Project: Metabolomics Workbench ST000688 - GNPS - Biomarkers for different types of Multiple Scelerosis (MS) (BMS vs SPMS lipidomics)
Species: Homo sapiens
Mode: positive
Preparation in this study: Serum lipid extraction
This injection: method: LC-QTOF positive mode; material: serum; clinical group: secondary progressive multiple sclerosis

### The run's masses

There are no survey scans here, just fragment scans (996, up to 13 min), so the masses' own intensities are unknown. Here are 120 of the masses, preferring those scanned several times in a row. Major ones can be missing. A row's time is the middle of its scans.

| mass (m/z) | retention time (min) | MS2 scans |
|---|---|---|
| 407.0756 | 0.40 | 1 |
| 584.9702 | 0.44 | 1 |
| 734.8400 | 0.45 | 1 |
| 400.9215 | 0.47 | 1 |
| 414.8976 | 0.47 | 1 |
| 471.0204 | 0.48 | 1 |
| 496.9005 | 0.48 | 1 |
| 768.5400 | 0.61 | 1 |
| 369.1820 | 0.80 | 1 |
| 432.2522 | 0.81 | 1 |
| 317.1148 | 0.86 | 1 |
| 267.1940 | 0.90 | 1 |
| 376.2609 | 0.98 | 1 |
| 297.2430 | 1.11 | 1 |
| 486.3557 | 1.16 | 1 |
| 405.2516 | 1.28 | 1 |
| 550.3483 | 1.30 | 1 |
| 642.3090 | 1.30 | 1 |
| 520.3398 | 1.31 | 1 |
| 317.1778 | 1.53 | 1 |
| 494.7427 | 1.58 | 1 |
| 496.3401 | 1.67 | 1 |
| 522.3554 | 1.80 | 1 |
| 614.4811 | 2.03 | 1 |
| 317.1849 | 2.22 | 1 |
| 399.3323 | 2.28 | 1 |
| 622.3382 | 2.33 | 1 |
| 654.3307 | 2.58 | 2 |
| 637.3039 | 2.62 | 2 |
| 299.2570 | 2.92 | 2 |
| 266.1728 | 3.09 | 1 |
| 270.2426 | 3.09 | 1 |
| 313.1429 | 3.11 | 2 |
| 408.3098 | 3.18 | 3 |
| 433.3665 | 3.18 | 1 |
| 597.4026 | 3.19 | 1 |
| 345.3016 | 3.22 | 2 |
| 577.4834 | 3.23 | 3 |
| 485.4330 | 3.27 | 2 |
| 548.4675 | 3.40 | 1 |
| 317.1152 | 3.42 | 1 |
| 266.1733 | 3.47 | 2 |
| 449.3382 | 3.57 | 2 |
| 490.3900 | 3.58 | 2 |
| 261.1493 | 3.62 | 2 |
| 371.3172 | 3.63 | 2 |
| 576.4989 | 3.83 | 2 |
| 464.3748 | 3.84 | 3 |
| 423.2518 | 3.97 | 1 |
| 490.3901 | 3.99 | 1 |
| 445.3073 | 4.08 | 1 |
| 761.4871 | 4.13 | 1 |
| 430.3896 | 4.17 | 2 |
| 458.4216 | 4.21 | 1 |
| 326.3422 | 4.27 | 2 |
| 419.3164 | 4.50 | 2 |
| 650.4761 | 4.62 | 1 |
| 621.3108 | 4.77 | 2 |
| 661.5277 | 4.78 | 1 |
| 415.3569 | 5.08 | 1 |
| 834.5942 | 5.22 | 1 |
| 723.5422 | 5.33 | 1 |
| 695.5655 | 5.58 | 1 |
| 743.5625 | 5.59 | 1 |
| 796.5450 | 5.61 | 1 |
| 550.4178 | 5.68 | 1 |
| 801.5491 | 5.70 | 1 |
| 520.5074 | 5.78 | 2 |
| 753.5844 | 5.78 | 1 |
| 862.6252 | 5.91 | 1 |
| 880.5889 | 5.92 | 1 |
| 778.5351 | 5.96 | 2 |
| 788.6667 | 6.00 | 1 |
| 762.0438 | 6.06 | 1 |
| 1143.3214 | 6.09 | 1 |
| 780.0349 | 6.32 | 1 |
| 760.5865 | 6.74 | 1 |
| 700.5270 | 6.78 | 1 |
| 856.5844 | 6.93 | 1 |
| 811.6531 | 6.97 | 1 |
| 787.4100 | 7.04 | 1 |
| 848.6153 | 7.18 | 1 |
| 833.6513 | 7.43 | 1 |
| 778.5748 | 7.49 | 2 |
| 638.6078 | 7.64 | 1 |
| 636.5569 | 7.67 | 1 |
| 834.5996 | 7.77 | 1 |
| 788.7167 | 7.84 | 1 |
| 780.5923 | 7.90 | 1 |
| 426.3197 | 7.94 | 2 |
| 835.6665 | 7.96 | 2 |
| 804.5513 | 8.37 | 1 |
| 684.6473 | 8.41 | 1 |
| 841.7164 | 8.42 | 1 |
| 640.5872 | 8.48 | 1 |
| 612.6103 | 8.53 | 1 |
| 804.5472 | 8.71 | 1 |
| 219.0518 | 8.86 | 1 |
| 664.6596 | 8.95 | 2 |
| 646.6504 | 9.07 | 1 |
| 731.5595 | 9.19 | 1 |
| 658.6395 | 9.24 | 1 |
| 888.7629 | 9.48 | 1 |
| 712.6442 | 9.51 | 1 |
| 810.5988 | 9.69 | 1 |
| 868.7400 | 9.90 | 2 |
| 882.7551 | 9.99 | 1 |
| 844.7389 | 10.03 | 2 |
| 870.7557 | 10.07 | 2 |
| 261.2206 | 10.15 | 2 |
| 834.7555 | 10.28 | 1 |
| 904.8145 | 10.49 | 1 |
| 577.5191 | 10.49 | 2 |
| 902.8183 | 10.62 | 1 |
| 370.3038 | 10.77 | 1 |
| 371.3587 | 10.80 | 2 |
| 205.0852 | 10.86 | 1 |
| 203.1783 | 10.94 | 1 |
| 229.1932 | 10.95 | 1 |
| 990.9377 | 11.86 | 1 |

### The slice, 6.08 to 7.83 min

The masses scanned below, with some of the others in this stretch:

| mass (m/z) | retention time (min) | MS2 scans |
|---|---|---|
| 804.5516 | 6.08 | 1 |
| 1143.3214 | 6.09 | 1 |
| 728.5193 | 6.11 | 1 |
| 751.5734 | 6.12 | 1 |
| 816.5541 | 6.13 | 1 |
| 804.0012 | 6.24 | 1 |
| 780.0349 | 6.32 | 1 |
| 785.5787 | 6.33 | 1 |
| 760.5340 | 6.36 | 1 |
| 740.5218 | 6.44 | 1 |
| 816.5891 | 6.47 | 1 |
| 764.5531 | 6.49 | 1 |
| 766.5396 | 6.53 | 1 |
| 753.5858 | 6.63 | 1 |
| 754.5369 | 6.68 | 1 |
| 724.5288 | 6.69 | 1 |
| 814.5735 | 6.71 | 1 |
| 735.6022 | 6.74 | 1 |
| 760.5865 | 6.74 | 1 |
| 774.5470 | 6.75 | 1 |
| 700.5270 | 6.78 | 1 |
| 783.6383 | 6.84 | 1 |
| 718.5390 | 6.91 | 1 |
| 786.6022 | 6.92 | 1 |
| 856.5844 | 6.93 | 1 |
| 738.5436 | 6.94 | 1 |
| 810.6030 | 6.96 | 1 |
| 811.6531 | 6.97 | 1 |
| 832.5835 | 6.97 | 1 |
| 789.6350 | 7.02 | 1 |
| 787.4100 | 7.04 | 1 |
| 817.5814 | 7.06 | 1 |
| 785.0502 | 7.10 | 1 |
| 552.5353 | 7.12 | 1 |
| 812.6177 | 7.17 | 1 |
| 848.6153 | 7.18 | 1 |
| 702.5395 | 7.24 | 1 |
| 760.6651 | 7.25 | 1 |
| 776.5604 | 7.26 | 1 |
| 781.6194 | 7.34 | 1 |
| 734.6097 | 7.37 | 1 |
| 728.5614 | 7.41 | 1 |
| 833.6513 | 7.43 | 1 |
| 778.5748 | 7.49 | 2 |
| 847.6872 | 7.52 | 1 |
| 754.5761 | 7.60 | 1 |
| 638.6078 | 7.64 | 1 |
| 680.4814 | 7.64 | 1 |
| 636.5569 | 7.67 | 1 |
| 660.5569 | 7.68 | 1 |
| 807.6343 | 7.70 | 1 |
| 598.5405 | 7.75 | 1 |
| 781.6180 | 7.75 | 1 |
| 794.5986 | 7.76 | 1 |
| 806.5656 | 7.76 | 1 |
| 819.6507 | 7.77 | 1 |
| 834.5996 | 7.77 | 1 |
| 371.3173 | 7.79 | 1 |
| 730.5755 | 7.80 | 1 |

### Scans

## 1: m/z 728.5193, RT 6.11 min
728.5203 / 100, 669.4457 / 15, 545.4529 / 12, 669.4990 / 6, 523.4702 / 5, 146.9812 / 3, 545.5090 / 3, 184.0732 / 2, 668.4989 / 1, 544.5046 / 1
Tentative composition C38H76NNaO8P+. Estimated probability 0.73. Class: Glycerophospholipids. A better scan would help confirm this.
Fragment ions: m/z 146.9812 C2H5NaO4P+; m/z 544.5046 C34H67NNaO2+; m/z 668.4989 C36H72NNaO6P+ loss of C2H4O2; m/z 669.4457 C35H67NaO8P+ loss of C3H9N; m/z 728.5203 C38H76NNaO8P+ (precursor)

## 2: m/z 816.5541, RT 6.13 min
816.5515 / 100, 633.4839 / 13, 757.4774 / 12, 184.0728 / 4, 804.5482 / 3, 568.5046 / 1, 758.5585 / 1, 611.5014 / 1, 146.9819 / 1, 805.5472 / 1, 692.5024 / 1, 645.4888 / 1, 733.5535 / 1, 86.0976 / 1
Ion C45H80NNaO8P+, likely [M+Na]+ of C45H80NO8P; structure open. Estimated probability 0.87. Class: Glycerophospholipids.
Fragment ions: m/z 146.9819 C2H5NaO4P+; m/z 568.5046 C36H67NNaO2+; m/z 645.4888 C43H65O4+; m/z 757.4774 C42H71NaO8P+ loss of C3H9N; m/z 816.5515 C45H80NNaO8P+ (precursor)

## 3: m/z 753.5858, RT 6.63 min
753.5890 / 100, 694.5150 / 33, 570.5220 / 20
Ion C41H83N2NaO6P+, likely [M+Na]+ of C41H83N2O6P; structure open. Estimated probability 0.82. Class: Sphingolipids.
Fragment ions: m/z 694.5150 C38H74NNaO6P+ loss of C3H9N; m/z 753.5890 C41H83N2NaO6P+ (precursor)

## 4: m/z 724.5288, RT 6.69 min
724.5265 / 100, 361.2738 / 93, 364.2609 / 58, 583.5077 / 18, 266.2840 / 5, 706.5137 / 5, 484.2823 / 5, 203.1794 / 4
Tentatively the lipid PE O-36:5 (C41H74NO7P, [M+H]+). Estimated probability 0.59.
Fragment ions: m/z 203.1794 C15H23+; m/z 266.2840 C18H36N+; m/z 361.2738 C23H37O3+; m/z 364.2609 C18H39NO4P+; m/z 484.2823 C25H43NO6P+; m/z 583.5077 C39H67O3+; m/z 706.5137 C41H73NO6P+ loss of H2O; m/z 724.5265 C41H75NO7P+ (precursor)

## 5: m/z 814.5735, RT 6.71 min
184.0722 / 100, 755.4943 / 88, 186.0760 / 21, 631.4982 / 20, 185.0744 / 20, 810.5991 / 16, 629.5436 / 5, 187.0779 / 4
Tentative composition C46H82NNaO7P+. A better scan would help confirm this. Estimated probability 0.65.
Fragment ions: m/z 755.4943 C43H73NaO7P+ loss of C3H9N

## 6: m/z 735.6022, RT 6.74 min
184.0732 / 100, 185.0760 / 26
Tentatively the lipid SM 35:0;O3 (C40H83N2O7P, [M+H]+). Estimated probability 0.61.
Fragment ions: m/z 184.0732 C5H15NO4P+

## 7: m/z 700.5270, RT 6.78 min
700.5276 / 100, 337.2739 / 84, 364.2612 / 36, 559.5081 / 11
Tentatively the lipid PE O-34:3 (C39H74NO7P, [M+H]+). Estimated probability 0.58.
Fragment ions: m/z 337.2739 C21H37O3+; m/z 559.5081 C37H67O3+; m/z 700.5276 C39H75NO7P+ (precursor)

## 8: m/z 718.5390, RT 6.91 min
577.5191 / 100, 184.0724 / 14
Tentative composition C39H77NO8P+. Estimated probability 0.81. Class: Glycerophospholipids.
Fragment ions: m/z 184.0724 C5H15NO4P+; m/z 577.5191 C37H69O4+

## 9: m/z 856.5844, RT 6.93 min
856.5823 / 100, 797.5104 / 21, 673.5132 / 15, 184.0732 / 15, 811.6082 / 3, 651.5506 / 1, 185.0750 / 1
Ion C48H84NNaO8P+, likely [M+Na]+ of C48H84NO8P; structure open. Estimated probability 0.86. Class: Glycerophospholipids.
Fragment ions: m/z 797.5104 C45H75NaO8P+ loss of C3H9N; m/z 856.5823 C48H84NNaO8P+ (precursor)

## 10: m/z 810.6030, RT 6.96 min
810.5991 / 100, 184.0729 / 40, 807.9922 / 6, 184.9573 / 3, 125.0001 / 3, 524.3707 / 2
Lipid: PC 38:4 (C46H84NO8P, [M+H]+).
Fragment ions: m/z 125.0001 C2H6O4P+; m/z 184.0729 C5H15NO4P+; m/z 524.3707 C26H55NO7P+; m/z 810.5991 C46H85NO8P+ (precursor)

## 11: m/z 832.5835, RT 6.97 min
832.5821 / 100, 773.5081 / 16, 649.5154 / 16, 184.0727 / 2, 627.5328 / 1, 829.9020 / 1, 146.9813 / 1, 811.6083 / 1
Comes out with scan 10, and together they fit one molecule, C46H84NO8P, as [M+H]+ there and [M+Na]+ here. The ion is then C46H84NNaO8P+.
Fragment ions: m/z 146.9813 C2H5NaO4P+; m/z 773.5081 C43H75NaO8P+ loss of C3H9N; m/z 832.5821 C46H84NNaO8P+ (precursor)

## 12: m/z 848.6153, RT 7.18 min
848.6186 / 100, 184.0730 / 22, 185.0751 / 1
Tentative composition C49H87NO8P+.
Fragment ions: m/z 184.0730 C5H15NO4P+; m/z 848.6186 C49H87NO8P+ (precursor)

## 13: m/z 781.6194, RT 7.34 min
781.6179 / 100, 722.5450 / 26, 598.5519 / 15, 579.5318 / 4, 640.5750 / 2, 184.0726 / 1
Ion C43H87N2NaO6P+, likely [M+Na]+ of C43H87N2O6P; structure open. Estimated probability 0.94. Class: Sphingolipids.
Fragment ions: m/z 722.5450 C40H78NNaO6P+ loss of C3H9N; m/z 781.6179 C43H87N2NaO6P+ (precursor)

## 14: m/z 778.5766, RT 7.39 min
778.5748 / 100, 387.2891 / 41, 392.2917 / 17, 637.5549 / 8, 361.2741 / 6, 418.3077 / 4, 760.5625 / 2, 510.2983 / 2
Tentatively the lipid PE O-40:6 (C45H80NO7P, [M+H]+). Estimated probability 0.55.
Fragment ions: m/z 361.2741 C23H37O3+; m/z 387.2891 C25H39O3+; m/z 392.2917 C20H43NO4P+; m/z 510.2983 C27H45NO6P+; m/z 637.5549 C43H73O3+; m/z 760.5625 C45H79NO6P+ loss of H2O; m/z 778.5748 C45H81NO7P+ (precursor)

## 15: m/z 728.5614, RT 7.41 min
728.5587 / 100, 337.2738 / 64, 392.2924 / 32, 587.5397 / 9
Tentatively the lipid PE O-36:3 (C41H78NO7P, [M+H]+). Estimated probability 0.52.
Fragment ions: m/z 337.2738 C21H37O3+; m/z 587.5397 C39H71O3+; m/z 728.5587 C41H79NO7P+ (precursor)

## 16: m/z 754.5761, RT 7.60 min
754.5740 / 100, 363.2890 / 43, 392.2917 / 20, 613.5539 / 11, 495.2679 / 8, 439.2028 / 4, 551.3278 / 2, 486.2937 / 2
Tentatively the lipid PE O-38:4 (C43H80NO7P, [M+H]+). Estimated probability 0.59.
Fragment ions: m/z 363.2890 C23H39O3+; m/z 392.2917 C20H43NO4P+; m/z 613.5539 C41H73O3+; m/z 754.5740 C43H81NO7P+ (precursor)

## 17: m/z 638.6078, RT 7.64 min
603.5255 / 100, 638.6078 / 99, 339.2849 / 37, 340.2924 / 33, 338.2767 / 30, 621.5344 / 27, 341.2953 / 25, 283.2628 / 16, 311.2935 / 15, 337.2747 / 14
Tentative composition C40H80NO4+. A better scan would help confirm this.

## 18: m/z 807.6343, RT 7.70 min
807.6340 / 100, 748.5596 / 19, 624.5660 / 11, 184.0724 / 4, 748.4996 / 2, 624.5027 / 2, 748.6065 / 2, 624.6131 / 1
[M+Na]+ of SM 40:2;O2, C45H89N2O6P. Estimated probability 0.97.
Fragment ions: m/z 748.5596 C42H80NNaO6P+ loss of C3H9N; m/z 807.6340 C45H89N2NaO6P+ (precursor)

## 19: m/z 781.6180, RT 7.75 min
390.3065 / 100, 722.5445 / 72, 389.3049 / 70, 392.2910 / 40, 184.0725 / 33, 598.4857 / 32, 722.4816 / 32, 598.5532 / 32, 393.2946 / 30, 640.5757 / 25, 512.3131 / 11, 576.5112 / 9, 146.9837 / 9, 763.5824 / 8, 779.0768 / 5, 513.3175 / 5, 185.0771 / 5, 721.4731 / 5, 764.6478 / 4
Tentative composition C43H87N2NaO6P+. This ion alone may not settle the call. Estimated probability 0.71.
Fragment ions: m/z 146.9837 C4H4O4P+; m/z 512.3131 C25H48NNaO6P+; m/z 722.5445 C40H78NNaO6P+ loss of C3H9N

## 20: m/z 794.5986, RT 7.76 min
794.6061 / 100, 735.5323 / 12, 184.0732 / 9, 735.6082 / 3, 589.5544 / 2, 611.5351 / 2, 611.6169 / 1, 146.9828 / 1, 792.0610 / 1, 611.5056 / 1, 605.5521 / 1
Tentatively the lipid PC O-36:2 (C44H86NO7P, [M+Na]+). This ion alone may not settle the call. Estimated probability 0.54.
Fragment ions: m/z 611.5351 C39H72NaO3+; m/z 735.5323 C41H77NaO7P+ loss of C3H9N; m/z 794.6061 C44H86NNaO7P+ (precursor)

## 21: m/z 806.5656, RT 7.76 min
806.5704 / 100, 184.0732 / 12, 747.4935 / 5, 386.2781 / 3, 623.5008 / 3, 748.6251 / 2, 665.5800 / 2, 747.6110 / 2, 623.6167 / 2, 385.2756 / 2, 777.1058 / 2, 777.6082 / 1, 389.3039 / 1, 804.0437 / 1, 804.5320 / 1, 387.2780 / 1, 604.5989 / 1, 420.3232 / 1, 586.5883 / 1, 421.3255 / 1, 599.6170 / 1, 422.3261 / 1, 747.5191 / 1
Tentatively the lipid PC 38:6 (C46H80NO8P, [M+H]+). A better scan would help confirm this. Estimated probability 0.67.
Fragment ions: m/z 184.0732 C5H15NO4P+; m/z 389.3039 C25H41O3+; m/z 422.3261 C25H44NO4+; m/z 586.5883 C40H76NO+; m/z 604.5989 C40H78NO2+; m/z 747.4935 C43H72O8P+ loss of C3H9N; m/z 806.5704 C46H81NO8P+ (precursor)

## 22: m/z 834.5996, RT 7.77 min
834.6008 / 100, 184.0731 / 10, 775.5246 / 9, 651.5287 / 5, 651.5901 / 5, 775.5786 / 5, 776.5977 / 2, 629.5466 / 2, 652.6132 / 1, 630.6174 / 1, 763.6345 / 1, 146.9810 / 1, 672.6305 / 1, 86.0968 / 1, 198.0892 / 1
Ion C48H85NO8P+, likely [M+H]+ of C48H84NO8P; structure open. Estimated probability 0.82. Class: Glycerophospholipids. A better scan would help confirm this.
Fragment ions: m/z 86.0968 C5H12N+; m/z 184.0731 C5H15NO4P+; m/z 198.0892 C6H17NO4P+; m/z 629.5466 C41H73O4+; m/z 630.6174 C42H80NO2+; m/z 651.5901 C41H79O5+; m/z 672.6305 C44H82NO3+; m/z 775.5246 C45H76O8P+ loss of C3H9N; m/z 776.5977 C46H83NO6P+ loss of C2H2O2; m/z 834.6008 C48H85NO8P+ (precursor)

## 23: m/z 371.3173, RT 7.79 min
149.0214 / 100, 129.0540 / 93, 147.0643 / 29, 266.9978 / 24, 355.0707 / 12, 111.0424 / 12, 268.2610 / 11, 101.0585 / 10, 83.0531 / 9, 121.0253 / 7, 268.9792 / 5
Ion C22H43O4+, likely [M+H]+ of C22H42O4; structure open.

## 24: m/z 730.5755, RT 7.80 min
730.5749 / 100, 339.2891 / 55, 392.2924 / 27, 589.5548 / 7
Tentatively the lipid PE O-36:2 (C41H80NO7P, [M+H]+). Estimated probability 0.55.
Fragment ions: m/z 339.2891 C21H39O3+; m/z 589.5548 C39H73O3+; m/z 730.5749 C41H81NO7P+ (precursor)

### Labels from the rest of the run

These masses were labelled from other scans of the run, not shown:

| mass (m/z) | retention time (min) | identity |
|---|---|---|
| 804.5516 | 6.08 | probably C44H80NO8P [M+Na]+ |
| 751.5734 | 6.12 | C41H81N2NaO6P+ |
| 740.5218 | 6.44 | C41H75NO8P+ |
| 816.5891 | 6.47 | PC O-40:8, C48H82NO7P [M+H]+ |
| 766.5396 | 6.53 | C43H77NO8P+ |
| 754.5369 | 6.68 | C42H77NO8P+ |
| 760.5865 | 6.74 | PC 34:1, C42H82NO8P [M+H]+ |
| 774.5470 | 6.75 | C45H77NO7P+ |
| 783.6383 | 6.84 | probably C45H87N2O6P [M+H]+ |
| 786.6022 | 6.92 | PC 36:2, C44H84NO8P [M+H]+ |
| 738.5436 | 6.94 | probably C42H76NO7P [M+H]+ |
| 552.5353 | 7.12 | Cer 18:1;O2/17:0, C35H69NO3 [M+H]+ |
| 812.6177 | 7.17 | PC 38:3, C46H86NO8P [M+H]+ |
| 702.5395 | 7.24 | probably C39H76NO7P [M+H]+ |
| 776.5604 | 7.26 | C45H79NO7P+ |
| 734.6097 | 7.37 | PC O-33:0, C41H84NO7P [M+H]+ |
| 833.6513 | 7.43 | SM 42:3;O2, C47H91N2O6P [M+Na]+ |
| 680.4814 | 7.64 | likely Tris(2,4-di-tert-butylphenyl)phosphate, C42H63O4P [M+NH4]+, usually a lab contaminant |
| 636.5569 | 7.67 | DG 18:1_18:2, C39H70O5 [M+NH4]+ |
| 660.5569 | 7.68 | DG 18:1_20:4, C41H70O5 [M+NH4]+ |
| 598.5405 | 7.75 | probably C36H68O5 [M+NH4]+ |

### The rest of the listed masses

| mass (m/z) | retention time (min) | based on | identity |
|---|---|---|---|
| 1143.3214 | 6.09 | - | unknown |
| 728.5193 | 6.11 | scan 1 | tentatively C38H76NNaO8P+ |
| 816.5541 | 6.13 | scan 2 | probably C45H80NO8P [M+Na]+ |
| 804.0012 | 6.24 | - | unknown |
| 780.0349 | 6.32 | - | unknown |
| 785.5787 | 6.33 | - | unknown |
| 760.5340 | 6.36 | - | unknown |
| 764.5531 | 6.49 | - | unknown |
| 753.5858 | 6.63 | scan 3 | probably C41H83N2O6P [M+Na]+ |
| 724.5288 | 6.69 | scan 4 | tentatively PE O-36:5, C41H74NO7P [M+H]+ |
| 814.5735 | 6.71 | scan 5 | tentatively C46H82NNaO7P+ |
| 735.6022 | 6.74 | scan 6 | tentatively SM 35:0;O3, C40H83N2O7P [M+H]+ |
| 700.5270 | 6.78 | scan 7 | tentatively PE O-34:3, C39H74NO7P [M+H]+ |
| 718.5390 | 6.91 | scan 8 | tentatively C39H77NO8P+ |
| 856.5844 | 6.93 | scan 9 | probably C48H84NO8P [M+Na]+ |
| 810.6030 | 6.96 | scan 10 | PC 38:4, C46H84NO8P [M+H]+ |
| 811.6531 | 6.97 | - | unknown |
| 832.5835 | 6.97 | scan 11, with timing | probably [M+Na]+ of the molecule that gives 810.6030 (PC 38:4) |
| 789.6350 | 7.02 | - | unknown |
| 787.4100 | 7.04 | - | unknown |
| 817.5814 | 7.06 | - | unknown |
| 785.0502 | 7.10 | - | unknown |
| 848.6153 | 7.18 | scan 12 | tentatively C49H87NO8P+ |
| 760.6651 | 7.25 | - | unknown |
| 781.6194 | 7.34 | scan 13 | probably C43H87N2O6P [M+Na]+ |
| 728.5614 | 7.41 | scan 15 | tentatively PE O-36:3, C41H78NO7P [M+H]+ |
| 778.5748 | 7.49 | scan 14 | tentatively PE O-40:6, C45H80NO7P [M+H]+ |
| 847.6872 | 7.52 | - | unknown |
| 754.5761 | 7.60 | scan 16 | tentatively PE O-38:4, C43H80NO7P [M+H]+ |
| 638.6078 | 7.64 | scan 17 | tentatively C40H80NO4+ |
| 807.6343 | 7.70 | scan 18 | SM 40:2;O2, C45H89N2O6P [M+Na]+ |
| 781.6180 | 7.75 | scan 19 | tentatively C43H87N2NaO6P+ |
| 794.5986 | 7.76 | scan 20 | tentatively PC O-36:2, C44H86NO7P [M+Na]+ |
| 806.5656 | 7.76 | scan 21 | tentatively PC 38:6, C46H80NO8P [M+H]+ |
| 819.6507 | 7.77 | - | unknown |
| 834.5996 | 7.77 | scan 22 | probably C48H84NO8P [M+H]+ |
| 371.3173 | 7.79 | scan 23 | probably C22H42O4 [M+H]+ |
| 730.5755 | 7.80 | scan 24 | tentatively PE O-36:2, C41H80NO7P [M+H]+ |

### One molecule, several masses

- At 6.96 min, 2 masses probably come from one molecule, PC 38:4 (C46H84NO8P): 810.6030 [M+H]+ and 832.5835 [M+Na]+.